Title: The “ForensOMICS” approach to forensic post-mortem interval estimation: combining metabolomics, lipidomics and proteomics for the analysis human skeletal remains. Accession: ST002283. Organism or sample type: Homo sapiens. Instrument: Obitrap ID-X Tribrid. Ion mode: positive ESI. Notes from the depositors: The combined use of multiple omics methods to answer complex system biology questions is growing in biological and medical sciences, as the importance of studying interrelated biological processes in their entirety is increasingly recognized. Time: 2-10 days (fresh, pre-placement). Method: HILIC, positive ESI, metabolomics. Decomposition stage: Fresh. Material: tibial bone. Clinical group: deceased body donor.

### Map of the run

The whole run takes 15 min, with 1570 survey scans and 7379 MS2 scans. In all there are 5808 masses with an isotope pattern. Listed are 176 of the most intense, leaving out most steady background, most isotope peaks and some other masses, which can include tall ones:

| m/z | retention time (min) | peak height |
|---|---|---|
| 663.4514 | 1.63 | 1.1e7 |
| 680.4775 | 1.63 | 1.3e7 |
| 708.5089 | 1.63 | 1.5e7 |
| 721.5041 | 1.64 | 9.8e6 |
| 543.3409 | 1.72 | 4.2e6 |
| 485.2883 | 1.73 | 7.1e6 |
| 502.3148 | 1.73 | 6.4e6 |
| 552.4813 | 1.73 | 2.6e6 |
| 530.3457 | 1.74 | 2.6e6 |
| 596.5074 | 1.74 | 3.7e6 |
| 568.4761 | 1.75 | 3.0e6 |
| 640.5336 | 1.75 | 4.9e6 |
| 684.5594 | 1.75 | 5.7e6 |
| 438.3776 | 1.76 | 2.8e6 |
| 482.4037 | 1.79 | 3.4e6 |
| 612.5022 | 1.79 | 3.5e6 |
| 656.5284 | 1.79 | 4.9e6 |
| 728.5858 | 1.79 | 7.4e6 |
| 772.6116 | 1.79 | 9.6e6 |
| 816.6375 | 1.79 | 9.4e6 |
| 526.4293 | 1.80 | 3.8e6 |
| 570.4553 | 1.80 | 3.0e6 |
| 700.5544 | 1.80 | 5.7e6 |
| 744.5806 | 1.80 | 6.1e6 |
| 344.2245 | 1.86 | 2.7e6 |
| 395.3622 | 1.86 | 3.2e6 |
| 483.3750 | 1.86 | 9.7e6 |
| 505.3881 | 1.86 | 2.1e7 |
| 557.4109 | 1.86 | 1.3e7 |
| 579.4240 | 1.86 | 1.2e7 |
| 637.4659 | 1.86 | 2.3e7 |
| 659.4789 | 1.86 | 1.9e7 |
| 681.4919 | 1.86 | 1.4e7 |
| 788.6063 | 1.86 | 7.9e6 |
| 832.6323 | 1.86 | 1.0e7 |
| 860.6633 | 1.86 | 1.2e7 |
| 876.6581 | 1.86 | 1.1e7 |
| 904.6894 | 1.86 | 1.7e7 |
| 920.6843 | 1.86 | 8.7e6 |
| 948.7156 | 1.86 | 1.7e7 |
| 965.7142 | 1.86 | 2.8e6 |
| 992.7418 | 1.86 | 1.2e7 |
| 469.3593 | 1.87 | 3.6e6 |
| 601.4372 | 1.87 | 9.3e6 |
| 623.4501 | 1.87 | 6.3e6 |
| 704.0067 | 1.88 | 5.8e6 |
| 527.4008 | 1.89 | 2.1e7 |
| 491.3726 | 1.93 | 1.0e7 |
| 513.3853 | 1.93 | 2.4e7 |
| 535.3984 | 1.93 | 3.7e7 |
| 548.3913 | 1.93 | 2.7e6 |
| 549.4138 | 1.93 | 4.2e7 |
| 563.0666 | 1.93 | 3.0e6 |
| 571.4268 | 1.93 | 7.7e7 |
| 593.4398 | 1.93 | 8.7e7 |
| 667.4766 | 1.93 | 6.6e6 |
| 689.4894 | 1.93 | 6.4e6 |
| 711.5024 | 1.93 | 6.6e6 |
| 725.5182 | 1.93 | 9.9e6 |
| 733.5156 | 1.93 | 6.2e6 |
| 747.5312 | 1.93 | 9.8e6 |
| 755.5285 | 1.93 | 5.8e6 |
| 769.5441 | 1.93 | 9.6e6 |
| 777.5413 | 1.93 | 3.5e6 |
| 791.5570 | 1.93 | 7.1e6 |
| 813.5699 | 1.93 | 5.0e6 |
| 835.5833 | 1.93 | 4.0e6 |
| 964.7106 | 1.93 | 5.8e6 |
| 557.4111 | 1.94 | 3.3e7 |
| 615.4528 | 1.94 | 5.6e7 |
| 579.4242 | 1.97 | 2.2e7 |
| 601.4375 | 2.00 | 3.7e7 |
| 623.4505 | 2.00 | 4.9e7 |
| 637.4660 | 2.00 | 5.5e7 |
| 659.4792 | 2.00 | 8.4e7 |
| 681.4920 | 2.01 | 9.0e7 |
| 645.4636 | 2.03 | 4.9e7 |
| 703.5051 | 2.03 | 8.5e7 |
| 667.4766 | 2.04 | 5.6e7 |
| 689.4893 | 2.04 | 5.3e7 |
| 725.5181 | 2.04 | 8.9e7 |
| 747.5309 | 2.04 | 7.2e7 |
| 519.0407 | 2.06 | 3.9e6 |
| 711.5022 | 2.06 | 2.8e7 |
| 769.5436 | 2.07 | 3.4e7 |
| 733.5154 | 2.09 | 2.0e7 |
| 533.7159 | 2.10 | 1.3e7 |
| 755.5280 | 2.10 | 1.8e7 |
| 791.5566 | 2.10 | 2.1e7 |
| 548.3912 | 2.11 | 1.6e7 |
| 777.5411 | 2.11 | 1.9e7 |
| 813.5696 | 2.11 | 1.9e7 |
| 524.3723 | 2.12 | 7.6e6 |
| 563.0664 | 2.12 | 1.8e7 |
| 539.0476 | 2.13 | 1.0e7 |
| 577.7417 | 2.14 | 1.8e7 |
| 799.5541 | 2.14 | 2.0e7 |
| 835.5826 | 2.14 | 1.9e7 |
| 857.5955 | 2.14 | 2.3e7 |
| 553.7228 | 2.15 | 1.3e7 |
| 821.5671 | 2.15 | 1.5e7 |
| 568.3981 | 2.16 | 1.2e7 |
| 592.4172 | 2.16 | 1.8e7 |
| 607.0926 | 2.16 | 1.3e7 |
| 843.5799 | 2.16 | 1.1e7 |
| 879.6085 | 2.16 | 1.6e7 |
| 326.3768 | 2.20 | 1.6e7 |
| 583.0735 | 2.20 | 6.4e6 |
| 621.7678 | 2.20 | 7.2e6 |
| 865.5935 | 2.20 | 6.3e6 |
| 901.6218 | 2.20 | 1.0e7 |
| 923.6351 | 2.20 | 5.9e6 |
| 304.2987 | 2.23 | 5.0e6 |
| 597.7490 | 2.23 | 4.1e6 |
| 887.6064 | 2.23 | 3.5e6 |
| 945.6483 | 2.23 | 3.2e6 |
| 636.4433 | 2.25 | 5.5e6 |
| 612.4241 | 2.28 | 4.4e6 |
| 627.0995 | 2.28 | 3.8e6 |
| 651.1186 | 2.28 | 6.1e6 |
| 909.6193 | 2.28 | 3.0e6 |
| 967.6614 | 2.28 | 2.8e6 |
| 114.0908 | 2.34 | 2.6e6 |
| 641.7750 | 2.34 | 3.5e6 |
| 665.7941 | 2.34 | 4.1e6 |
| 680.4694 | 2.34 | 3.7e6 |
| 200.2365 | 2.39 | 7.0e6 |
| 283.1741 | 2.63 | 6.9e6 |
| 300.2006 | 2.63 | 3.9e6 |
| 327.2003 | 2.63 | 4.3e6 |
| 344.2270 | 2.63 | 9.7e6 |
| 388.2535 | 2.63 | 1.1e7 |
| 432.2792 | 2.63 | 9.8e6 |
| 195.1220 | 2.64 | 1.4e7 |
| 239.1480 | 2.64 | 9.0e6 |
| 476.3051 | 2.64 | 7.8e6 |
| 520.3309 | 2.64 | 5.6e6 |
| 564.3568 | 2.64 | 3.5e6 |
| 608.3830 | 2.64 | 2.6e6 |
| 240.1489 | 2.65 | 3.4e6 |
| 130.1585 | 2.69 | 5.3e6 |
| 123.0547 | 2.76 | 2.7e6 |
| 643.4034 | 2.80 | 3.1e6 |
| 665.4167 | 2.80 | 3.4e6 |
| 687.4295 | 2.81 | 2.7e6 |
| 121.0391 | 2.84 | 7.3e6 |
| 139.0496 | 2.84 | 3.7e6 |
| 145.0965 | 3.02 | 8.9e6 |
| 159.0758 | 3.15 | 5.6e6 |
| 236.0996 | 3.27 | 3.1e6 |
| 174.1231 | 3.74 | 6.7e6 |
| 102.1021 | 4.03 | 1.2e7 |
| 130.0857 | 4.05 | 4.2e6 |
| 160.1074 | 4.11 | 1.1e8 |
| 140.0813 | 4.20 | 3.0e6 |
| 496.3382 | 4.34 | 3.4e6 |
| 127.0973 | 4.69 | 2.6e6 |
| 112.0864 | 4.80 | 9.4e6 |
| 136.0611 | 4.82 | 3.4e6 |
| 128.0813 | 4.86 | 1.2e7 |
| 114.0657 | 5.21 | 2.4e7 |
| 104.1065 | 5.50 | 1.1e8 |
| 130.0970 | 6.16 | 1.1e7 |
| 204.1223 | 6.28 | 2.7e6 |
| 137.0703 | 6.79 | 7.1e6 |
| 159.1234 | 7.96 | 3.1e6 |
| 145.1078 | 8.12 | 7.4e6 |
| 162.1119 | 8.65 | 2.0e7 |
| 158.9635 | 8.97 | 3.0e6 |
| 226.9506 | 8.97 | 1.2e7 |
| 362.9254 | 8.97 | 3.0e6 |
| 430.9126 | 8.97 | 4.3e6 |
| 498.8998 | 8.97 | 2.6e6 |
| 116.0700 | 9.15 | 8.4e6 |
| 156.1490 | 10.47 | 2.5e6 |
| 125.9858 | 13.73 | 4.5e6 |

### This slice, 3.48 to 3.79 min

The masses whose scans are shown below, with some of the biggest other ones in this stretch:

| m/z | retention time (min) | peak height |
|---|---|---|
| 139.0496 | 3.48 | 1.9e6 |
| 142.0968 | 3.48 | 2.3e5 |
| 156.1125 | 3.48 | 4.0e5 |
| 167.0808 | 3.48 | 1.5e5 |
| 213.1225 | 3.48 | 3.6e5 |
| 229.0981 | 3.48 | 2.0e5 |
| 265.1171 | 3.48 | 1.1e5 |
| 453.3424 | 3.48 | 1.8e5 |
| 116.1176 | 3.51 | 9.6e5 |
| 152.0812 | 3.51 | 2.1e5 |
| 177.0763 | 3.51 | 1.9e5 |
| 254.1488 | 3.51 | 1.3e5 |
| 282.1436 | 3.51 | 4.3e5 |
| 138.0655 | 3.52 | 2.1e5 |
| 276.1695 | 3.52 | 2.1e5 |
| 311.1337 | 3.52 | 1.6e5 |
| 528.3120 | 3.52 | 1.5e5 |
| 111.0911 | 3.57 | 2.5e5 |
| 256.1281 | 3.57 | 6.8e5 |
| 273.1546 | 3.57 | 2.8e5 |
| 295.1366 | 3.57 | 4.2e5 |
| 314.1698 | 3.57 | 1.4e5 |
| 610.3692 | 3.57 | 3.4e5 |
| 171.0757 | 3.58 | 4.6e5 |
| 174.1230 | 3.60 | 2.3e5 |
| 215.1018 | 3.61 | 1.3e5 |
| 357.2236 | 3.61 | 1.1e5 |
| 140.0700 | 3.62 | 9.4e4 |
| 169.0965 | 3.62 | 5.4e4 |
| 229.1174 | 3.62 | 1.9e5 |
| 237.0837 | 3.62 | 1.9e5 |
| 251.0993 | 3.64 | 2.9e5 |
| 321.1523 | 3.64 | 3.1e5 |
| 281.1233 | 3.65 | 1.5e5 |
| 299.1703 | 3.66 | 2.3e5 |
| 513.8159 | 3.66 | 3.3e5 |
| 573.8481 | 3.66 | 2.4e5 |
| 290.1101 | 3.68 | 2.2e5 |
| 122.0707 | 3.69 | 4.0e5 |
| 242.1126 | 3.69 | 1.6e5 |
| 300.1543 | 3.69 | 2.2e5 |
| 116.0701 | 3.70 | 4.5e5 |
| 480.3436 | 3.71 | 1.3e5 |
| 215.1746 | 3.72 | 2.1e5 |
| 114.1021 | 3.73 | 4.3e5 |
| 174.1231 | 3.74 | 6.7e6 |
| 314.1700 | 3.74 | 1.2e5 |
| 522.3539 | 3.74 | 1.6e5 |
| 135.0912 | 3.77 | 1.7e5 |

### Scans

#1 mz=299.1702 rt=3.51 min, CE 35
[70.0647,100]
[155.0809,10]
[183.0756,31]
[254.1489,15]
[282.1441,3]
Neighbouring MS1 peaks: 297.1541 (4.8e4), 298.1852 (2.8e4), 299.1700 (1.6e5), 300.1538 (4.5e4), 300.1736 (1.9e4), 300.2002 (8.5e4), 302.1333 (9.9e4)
The ion is C13H23N4O4+.
Peak assignments:
70.0647 = C4H8N+
155.0809 = C7H11N2O2+ loss of C6H12N2O2
183.0756 = C8H11N2O3+ loss of C5H12N2O
254.1489 = C12H20N3O3+ loss of CH3NO

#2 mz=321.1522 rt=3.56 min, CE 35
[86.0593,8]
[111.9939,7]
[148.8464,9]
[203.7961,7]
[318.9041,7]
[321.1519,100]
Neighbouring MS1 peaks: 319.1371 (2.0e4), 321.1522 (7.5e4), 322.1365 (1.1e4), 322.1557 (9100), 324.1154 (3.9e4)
The ion is C13H22N4NaO4+. This ion alone may not settle the call.

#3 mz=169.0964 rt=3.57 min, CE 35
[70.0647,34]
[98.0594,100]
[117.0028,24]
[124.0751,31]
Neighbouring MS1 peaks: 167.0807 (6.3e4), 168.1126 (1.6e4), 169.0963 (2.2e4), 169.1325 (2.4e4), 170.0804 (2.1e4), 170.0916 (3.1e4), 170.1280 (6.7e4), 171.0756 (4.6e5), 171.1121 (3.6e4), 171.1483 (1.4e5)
Likely formula C8H12N2O2 ([M+H]+, ion C8H13N2O2+). The spectrum may be mixed.
Ranked candidates for C8H12N2O2 [M+H]+:
Cyclo(-Ala-Pro), CC1N=C(O)C2CCCN2C1=O (0.36)
4-(dimethylaminomethylidene)piperidine-2,3-dione, CN(C)C=C1CCNC(=O)C1=O (0.03)
none of these (0.61)
Peak assignments:
70.0647 = C4H8N+ loss of C4H5NO2
98.0594 = C5H8NO+ loss of C3H5NO
124.0751 = C7H10NO+ loss of CH3NO

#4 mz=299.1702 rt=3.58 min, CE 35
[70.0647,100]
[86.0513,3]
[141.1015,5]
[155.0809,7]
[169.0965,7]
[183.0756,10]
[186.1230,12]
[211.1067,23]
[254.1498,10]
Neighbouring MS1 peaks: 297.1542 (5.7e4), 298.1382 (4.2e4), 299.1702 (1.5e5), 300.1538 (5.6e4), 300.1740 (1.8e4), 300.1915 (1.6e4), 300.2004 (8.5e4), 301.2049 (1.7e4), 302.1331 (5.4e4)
Likely formula C13H22N4O4 ([M+H]+, ion C13H23N4O4+). Class: Polypeptides.
Ranked candidates for C13H22N4O4 [M+H]+:
CC(=O)NC(C)C(=O)N1CCCC1C(=O)NC(C)C(N)=O (0.30)
CC(=O)NC(C)C(=O)NC(C)C(=O)N1CCCC1C(N)=O (in silico) (0.06)
none of these (0.64)
Peak assignments:
70.0647 = C4H8N+
141.1015 = C7H13N2O+ loss of C6H10N2O3
155.0809 = C7H11N2O2+ loss of C6H12N2O2
169.0965 = C8H13N2O2+ loss of C5H10N2O2
183.0756 = C8H11N2O3+ loss of C5H12N2O
186.1230 = C8H16N3O2+ loss of C5H7NO2
211.1067 = C10H15N2O3+ loss of C3H8N2O

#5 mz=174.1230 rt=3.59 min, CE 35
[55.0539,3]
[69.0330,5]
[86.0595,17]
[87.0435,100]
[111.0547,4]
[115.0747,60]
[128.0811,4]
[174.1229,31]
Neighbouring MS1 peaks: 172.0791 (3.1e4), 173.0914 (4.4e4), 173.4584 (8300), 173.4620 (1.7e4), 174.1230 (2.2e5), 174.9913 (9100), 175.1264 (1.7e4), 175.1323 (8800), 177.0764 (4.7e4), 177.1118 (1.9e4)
Likely formula C7H15N3O2 ([M+H]+, ion C7H16N3O2+). Class: Carboxylic acids and derivatives.
Ranked candidates for C7H15N3O2 [M+H]+:
ethyl 4-(diaminomethylideneamino)butanoate, CCOC(=O)CCCNC(=N)N (in silico) (0.17)
none of these (0.83)
Peak assignments:
69.0330 = C4H5O+ loss of C3H11N3O
86.0595 = C4H8NO+ loss of C3H8N2O
87.0435 = C4H7O2+ loss of C3H9N3
111.0547 = C5H7N2O+
115.0747 = C6H11O2+ loss of CH5N3
174.1229 = C7H16N3O2+ precursor

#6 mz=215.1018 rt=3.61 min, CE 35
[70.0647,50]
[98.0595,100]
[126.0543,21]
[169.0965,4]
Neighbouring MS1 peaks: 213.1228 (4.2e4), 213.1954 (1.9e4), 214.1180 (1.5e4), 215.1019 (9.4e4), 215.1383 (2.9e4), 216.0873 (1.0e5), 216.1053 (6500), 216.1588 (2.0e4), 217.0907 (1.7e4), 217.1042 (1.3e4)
Likely formula C9H14N2O4 ([M+H]+, ion C9H15N2O4+). Class: Carboxylic acids and derivatives.
Ranked candidates for C9H14N2O4 [M+H]+:
CC(NC(=O)C1CCCN1C=O)C(=O)O (in silico) (0.19)
none of these (0.81)
Peak assignments:
70.0647 = C4H8N+ loss of C5H7NO4
98.0595 = C5H8NO+ loss of C4H7NO3
126.0543 = C6H8NO2+ loss of C3H7NO2
169.0965 = C8H13N2O2+ loss of CH2O2

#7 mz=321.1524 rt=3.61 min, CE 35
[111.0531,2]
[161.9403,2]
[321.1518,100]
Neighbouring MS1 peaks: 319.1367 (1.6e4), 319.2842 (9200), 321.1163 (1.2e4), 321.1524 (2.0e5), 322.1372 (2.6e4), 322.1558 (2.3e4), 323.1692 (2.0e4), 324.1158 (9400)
Elutes with scan 4, and together they fit one molecule, C13H22N4O4, as [M+H]+ there and [M+Na]+ here. The ion is then C13H22N4NaO4+.

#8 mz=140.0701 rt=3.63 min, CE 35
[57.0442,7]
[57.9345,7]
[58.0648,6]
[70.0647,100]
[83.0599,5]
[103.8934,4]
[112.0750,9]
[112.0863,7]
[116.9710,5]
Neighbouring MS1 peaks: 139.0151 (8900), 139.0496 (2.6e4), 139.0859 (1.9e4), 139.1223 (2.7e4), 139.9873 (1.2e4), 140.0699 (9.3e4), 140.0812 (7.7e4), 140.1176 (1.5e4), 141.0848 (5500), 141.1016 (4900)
The ion is C7H10NO2+.
Peak assignments:
58.0648 = C3H8N+ loss of C4H2O2
70.0647 = C4H8N+ loss of C3H2O2
112.0750 = C6H10NO+ loss of CO

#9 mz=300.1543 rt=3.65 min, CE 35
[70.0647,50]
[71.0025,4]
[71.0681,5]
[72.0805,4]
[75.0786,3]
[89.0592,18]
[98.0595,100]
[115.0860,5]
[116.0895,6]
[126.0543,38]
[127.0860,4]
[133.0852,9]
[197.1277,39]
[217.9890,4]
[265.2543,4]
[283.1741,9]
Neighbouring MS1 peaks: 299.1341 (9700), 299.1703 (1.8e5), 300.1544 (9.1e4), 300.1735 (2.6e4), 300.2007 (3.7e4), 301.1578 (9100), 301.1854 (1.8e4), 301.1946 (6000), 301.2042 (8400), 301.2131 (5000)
Likely formula C13H21N3O5 ([M+H]+, ion C13H22N3O5+). Class: Carboxylic acids and derivatives.
Ranked candidates for C13H21N3O5 [M+H]+:
CC(C)C(NC(=O)C1CCCN1C=O)C(=O)NCC(=O)O (in silico) (0.14)
CC(C)C(NC(=O)CNC(=O)C1CCCN1C=O)C(=O)O (in silico) (0.07)
none of these (0.79)
Peak assignments:
70.0647 = C4H8N+
89.0592 = C4H9O2+
98.0595 = C5H8NO+
115.0860 = C5H11N2O+ loss of C8H11NO4
126.0543 = C6H8NO2+ loss of C7H14N2O3
133.0852 = C6H13O3+ loss of C7H9N3O2
197.1277 = C10H17N2O2+ loss of C3H5NO3

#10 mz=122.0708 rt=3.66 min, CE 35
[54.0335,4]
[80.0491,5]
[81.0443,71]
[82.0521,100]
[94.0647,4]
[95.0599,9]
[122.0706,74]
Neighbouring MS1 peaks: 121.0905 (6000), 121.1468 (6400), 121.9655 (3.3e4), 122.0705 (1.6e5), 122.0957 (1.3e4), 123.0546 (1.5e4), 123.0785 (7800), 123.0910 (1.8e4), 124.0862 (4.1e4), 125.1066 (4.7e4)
The ion is C6H8N3+.
Peak assignments:
80.0491 = C5H6N+ loss of CH2N2
81.0443 = C4H5N2+ loss of C2H3N
95.0599 = C5H7N2+ loss of HCN
122.0706 = C6H8N3+ precursor

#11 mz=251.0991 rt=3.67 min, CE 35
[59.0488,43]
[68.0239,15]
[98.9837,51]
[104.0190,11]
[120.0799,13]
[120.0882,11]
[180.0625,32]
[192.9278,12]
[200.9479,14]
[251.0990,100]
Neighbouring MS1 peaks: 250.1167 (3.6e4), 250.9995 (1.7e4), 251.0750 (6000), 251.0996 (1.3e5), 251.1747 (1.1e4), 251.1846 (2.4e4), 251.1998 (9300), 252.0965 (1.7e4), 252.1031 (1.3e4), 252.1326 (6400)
Likely formula C10H16N2O4 ([M+Na]+, ion C10H16N2NaO4+). This ion alone may not settle the call.
Peak assignments:
59.0488 = C3H7O+ loss of C7H9N2NaO3
120.0799 = C8H10N+ loss of C2H6NNaO4
180.0625 = C7H11NNaO3+ loss of C3H5NO
251.0990 = C10H16N2NaO4+ precursor

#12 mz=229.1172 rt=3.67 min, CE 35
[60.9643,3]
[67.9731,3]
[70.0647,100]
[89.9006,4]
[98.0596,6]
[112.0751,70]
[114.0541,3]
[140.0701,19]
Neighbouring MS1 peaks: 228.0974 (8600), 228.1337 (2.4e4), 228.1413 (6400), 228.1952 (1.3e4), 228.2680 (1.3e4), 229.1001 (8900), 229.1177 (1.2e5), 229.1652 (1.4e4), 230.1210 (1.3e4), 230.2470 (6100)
Likely formula C10H16N2O4 ([M+H]+, ion C10H17N2O4+). Class: Carboxylic acids and derivatives.
Ranked candidates for C10H16N2O4 [M+H]+:
CC(=O)N1CCCC1C(=O)NC(C)C(=O)O (in silico) (0.11)
none of these (0.89)
Peak assignments:
70.0647 = C4H8N+ loss of C6H9NO4
98.0596 = C5H8NO+ loss of C5H9NO3
112.0751 = C6H10NO+ loss of C4H7NO3
140.0701 = C7H10NO2+ loss of C3H7NO2

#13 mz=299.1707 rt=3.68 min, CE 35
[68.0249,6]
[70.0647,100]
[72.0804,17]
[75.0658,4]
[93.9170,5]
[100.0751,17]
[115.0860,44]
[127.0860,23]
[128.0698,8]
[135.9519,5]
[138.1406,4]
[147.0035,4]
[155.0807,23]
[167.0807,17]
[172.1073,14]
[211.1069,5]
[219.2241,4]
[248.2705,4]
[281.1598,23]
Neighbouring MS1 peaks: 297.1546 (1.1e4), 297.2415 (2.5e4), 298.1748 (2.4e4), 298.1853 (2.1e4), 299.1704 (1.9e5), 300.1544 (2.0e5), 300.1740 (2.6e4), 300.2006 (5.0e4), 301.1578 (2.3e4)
Likely formula C13H22N4O4 ([M+H]+, ion C13H23N4O4+).
Ranked candidates for C13H22N4O4 [M+H]+:
CC(C)C(NC=O)C(=O)NCC(=O)N1CCCC1C(N)=O (in silico) (0.13)
none of these (0.87)
Peak assignments:
70.0647 = C4H8N+
72.0804 = C4H10N+
100.0751 = C5H10NO+ loss of C8H13N3O3
115.0860 = C5H11N2O+ loss of C8H12N2O3
127.0860 = C6H11N2O+ loss of C7H12N2O3
128.0698 = C6H10NO2+ loss of C7H13N3O2
155.0807 = C7H11N2O2+ loss of C6H12N2O2
167.0807 = C8H11N2O2+ loss of C5H12N2O2
172.1073 = C7H14N3O2+ loss of C6H9NO2
211.1069 = C10H15N2O3+ loss of C3H8N2O
281.1598 = C13H21N4O3+ loss of H2O

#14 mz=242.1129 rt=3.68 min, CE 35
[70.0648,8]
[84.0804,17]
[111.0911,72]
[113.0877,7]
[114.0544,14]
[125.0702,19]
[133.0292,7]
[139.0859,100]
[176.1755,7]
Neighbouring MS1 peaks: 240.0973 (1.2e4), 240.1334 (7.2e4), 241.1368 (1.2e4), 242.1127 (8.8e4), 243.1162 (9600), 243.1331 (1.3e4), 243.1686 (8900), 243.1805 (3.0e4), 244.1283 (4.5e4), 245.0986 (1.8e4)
Likely formula C10H15N3O4 ([M+H]+, ion C10H16N3O4+). Class: Carboxylic acids and derivatives.
Peak assignments:
70.0648 = C4H8N+ loss of C6H8N2O4
84.0804 = C5H10N+ loss of C5H6N2O4
111.0911 = C6H11N2+ loss of C4H5NO4
114.0544 = C5H8NO2+ loss of C5H8N2O2
125.0702 = C6H9N2O+ loss of C4H7NO3
139.0859 = C7H11N2O+ loss of C3H5NO3

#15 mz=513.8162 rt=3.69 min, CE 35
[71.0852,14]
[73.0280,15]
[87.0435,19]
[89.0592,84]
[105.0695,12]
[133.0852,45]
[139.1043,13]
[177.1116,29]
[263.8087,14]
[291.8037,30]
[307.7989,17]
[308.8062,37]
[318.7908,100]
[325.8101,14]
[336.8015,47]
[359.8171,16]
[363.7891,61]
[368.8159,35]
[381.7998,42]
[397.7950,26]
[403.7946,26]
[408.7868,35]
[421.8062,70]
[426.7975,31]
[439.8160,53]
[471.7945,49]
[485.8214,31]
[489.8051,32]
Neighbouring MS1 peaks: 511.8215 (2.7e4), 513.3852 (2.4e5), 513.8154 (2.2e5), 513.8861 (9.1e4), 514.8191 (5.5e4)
Likely inorganic or metal-containing ion. The spectrum may be mixed.

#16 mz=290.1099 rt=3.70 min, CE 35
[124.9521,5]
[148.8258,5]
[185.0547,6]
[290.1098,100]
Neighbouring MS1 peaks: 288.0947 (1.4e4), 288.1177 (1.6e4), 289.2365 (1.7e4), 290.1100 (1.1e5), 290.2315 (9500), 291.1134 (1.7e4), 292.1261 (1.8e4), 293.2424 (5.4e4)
The ion is C12H17N3NaO4+. This ion alone may not settle the call.

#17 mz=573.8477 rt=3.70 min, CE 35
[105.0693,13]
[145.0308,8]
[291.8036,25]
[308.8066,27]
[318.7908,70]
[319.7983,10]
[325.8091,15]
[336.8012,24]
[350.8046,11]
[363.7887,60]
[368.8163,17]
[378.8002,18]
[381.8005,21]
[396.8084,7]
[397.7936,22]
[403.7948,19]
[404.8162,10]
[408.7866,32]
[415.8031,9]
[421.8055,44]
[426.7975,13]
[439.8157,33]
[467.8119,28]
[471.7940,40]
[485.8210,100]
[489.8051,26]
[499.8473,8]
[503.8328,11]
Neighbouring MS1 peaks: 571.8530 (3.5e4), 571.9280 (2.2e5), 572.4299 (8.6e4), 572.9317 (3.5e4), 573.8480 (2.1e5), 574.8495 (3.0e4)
Likely inorganic or metal-containing ion.

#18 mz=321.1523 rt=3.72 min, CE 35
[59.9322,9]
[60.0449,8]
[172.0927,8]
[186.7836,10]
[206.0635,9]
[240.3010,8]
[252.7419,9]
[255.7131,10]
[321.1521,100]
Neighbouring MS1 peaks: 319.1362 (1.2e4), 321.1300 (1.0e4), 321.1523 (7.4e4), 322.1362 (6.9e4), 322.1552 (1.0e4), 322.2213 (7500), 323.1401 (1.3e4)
Appears at about the same time as scan 4, and together they fit one molecule, C13H22N4O4, as [M+H]+ there and [M+Na]+ here. That would make the ion C13H22N4NaO4+.

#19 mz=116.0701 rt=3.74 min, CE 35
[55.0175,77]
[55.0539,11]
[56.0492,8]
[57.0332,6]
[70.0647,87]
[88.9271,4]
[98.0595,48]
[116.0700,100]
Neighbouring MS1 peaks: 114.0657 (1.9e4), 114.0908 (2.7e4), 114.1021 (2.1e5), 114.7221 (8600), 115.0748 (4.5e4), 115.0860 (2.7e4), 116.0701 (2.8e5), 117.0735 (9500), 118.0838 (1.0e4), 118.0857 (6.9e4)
The ion is C5H10NO2+.
Peak assignments:
55.0175 = C3H3O+ loss of C2H7NO
55.0539 = C4H7+ loss of CH3NO2
56.0492 = C3H6N+ loss of C2H4O2
57.0332 = C3H5O+ loss of C2H5NO
70.0647 = C4H8N+ loss of CH2O2
98.0595 = C5H8NO+ loss of H2O
116.0700 = C5H10NO2+ precursor

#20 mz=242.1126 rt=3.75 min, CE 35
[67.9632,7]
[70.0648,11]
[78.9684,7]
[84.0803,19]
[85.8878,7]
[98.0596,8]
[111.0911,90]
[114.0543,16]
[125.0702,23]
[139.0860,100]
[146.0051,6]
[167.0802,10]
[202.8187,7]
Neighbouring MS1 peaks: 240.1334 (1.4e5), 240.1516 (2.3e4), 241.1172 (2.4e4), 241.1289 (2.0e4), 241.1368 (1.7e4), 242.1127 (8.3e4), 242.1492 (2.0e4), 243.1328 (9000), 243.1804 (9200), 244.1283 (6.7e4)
Likely formula C10H15N3O4 ([M+H]+, ion C10H16N3O4+). Class: Carboxylic acids and derivatives.
Peak assignments:
70.0648 = C4H8N+ loss of C6H8N2O4
84.0803 = C5H10N+ loss of C5H6N2O4
98.0596 = C5H8NO+ loss of C5H8N2O3
111.0911 = C6H11N2+ loss of C4H5NO4
114.0543 = C5H8NO2+ loss of C5H8N2O2
125.0702 = C6H9N2O+ loss of C4H7NO3
139.0860 = C7H11N2O+ loss of C3H5NO3
167.0802 = C8H11N2O2+ loss of C2H5NO2

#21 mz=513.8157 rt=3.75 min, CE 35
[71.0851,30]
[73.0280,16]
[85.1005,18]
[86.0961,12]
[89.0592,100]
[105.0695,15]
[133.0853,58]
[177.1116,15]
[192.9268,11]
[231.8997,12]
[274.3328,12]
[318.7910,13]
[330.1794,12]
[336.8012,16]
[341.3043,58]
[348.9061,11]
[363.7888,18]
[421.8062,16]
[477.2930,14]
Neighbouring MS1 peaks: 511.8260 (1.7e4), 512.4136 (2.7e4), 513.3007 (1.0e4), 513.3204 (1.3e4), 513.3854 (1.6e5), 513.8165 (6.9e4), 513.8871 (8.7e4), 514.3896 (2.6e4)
Likely inorganic or metal-containing ion. This scan alone may not settle the call. The spectrum may be mixed.

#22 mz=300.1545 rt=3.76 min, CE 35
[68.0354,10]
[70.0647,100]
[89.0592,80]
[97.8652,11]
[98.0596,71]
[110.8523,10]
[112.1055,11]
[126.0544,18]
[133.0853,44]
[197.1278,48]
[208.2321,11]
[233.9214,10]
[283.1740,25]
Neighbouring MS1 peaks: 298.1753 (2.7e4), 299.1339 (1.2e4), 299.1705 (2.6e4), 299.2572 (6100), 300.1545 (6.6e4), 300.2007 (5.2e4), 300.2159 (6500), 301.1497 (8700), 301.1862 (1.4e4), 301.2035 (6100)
Likely formula C13H21N3O5 ([M+H]+, ion C13H22N3O5+). Class: Carboxylic acids and derivatives.
Ranked candidates for C13H21N3O5 [M+H]+:
CC(C)C(NC(=O)C1CCCN1C=O)C(=O)NCC(=O)O (in silico) (0.14)
CC(C)C(NC(=O)CNC(=O)C1CCCN1C=O)C(=O)O (in silico) (0.07)
none of these (0.79)
Peak assignments:
70.0647 = C4H8N+
89.0592 = C4H9O2+
98.0596 = C5H8NO+
126.0544 = C6H8NO2+ loss of C7H14N2O3
133.0853 = C6H13O3+ loss of C7H9N3O2
197.1278 = C10H17N2O2+ loss of C3H5NO3

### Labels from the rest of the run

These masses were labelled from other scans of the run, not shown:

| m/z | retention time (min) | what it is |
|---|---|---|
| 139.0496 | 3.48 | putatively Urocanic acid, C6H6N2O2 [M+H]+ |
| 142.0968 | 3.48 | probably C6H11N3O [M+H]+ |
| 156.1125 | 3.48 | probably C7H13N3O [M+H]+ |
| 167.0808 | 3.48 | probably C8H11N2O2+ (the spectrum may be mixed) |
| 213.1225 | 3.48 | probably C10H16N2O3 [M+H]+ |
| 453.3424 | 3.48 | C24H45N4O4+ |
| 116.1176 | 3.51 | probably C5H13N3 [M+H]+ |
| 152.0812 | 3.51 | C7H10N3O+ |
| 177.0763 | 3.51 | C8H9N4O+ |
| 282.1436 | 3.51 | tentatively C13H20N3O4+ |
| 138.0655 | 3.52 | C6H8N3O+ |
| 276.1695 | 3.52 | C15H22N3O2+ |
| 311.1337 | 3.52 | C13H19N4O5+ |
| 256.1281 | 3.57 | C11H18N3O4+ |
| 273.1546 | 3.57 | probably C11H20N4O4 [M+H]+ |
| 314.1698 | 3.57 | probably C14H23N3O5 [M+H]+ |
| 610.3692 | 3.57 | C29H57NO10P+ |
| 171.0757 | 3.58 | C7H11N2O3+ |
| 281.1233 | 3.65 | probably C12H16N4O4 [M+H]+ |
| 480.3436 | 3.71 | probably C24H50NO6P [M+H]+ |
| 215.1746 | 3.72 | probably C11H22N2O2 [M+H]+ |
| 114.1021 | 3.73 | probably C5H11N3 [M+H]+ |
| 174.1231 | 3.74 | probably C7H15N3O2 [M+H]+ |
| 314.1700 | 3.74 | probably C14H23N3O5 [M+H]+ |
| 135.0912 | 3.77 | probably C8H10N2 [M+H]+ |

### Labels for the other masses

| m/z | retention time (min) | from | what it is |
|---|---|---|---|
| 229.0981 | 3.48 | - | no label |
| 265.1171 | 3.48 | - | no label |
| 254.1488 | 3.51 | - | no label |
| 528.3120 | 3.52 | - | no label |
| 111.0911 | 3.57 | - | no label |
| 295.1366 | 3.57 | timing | probably [M+Na]+ of the molecule that gives 273.1546 (C11H20N4O4) |
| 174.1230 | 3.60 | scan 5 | probably C7H15N3O2 [M+H]+ |
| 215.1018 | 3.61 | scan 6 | probably C9H14N2O4 [M+H]+ |
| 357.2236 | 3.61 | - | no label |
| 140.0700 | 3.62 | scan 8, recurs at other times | C7H10NO2+ (perhaps background, or a peak's tail) |
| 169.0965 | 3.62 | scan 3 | probably C8H12N2O2 [M+H]+ (the spectrum may be mixed) |
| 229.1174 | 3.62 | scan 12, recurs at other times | probably C10H16N2O4 [M+H]+ (perhaps background, or a peak's tail) |
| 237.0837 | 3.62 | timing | probably [M+Na]+ of the molecule that gives 215.1018 (C9H14N2O4) |
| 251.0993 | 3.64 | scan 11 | probably C10H16N2O4 [M+Na]+ |
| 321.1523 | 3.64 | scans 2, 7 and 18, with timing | probably [M+Na]+ of the molecule that gives 299.1703 (C13H22N4O4) |
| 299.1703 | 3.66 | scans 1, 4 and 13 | probably C13H22N4O4 [M+H]+ |
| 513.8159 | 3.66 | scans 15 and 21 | probably an inorganic or metal-containing ion |
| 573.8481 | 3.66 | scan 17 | probably an inorganic or metal-containing ion |
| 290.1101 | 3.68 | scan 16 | probably C12H17N3NaO4+ |
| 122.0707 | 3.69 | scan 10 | C6H8N3+ |
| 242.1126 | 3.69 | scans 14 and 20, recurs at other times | probably C10H15N3O4 [M+H]+ (perhaps background, or a peak's tail) |
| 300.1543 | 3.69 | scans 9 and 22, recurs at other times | probably C13H21N3O5 [M+H]+ (perhaps background, or a peak's tail) |
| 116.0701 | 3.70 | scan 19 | C5H10NO2+ |
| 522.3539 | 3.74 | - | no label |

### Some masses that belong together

- At 3.57 min, 2 masses probably come from one molecule, C11H20N4O4: 273.1546 [M+H]+ and 295.1366 [M+Na]+.
- At 3.61 min, 2 masses probably come from one molecule, C9H14N2O4: 215.1018 [M+H]+ and 237.0837 [M+Na]+.
- At 3.66 min, 2 masses probably come from one molecule, C13H22N4O4: 299.1703 [M+H]+ and 321.1523 [M+Na]+.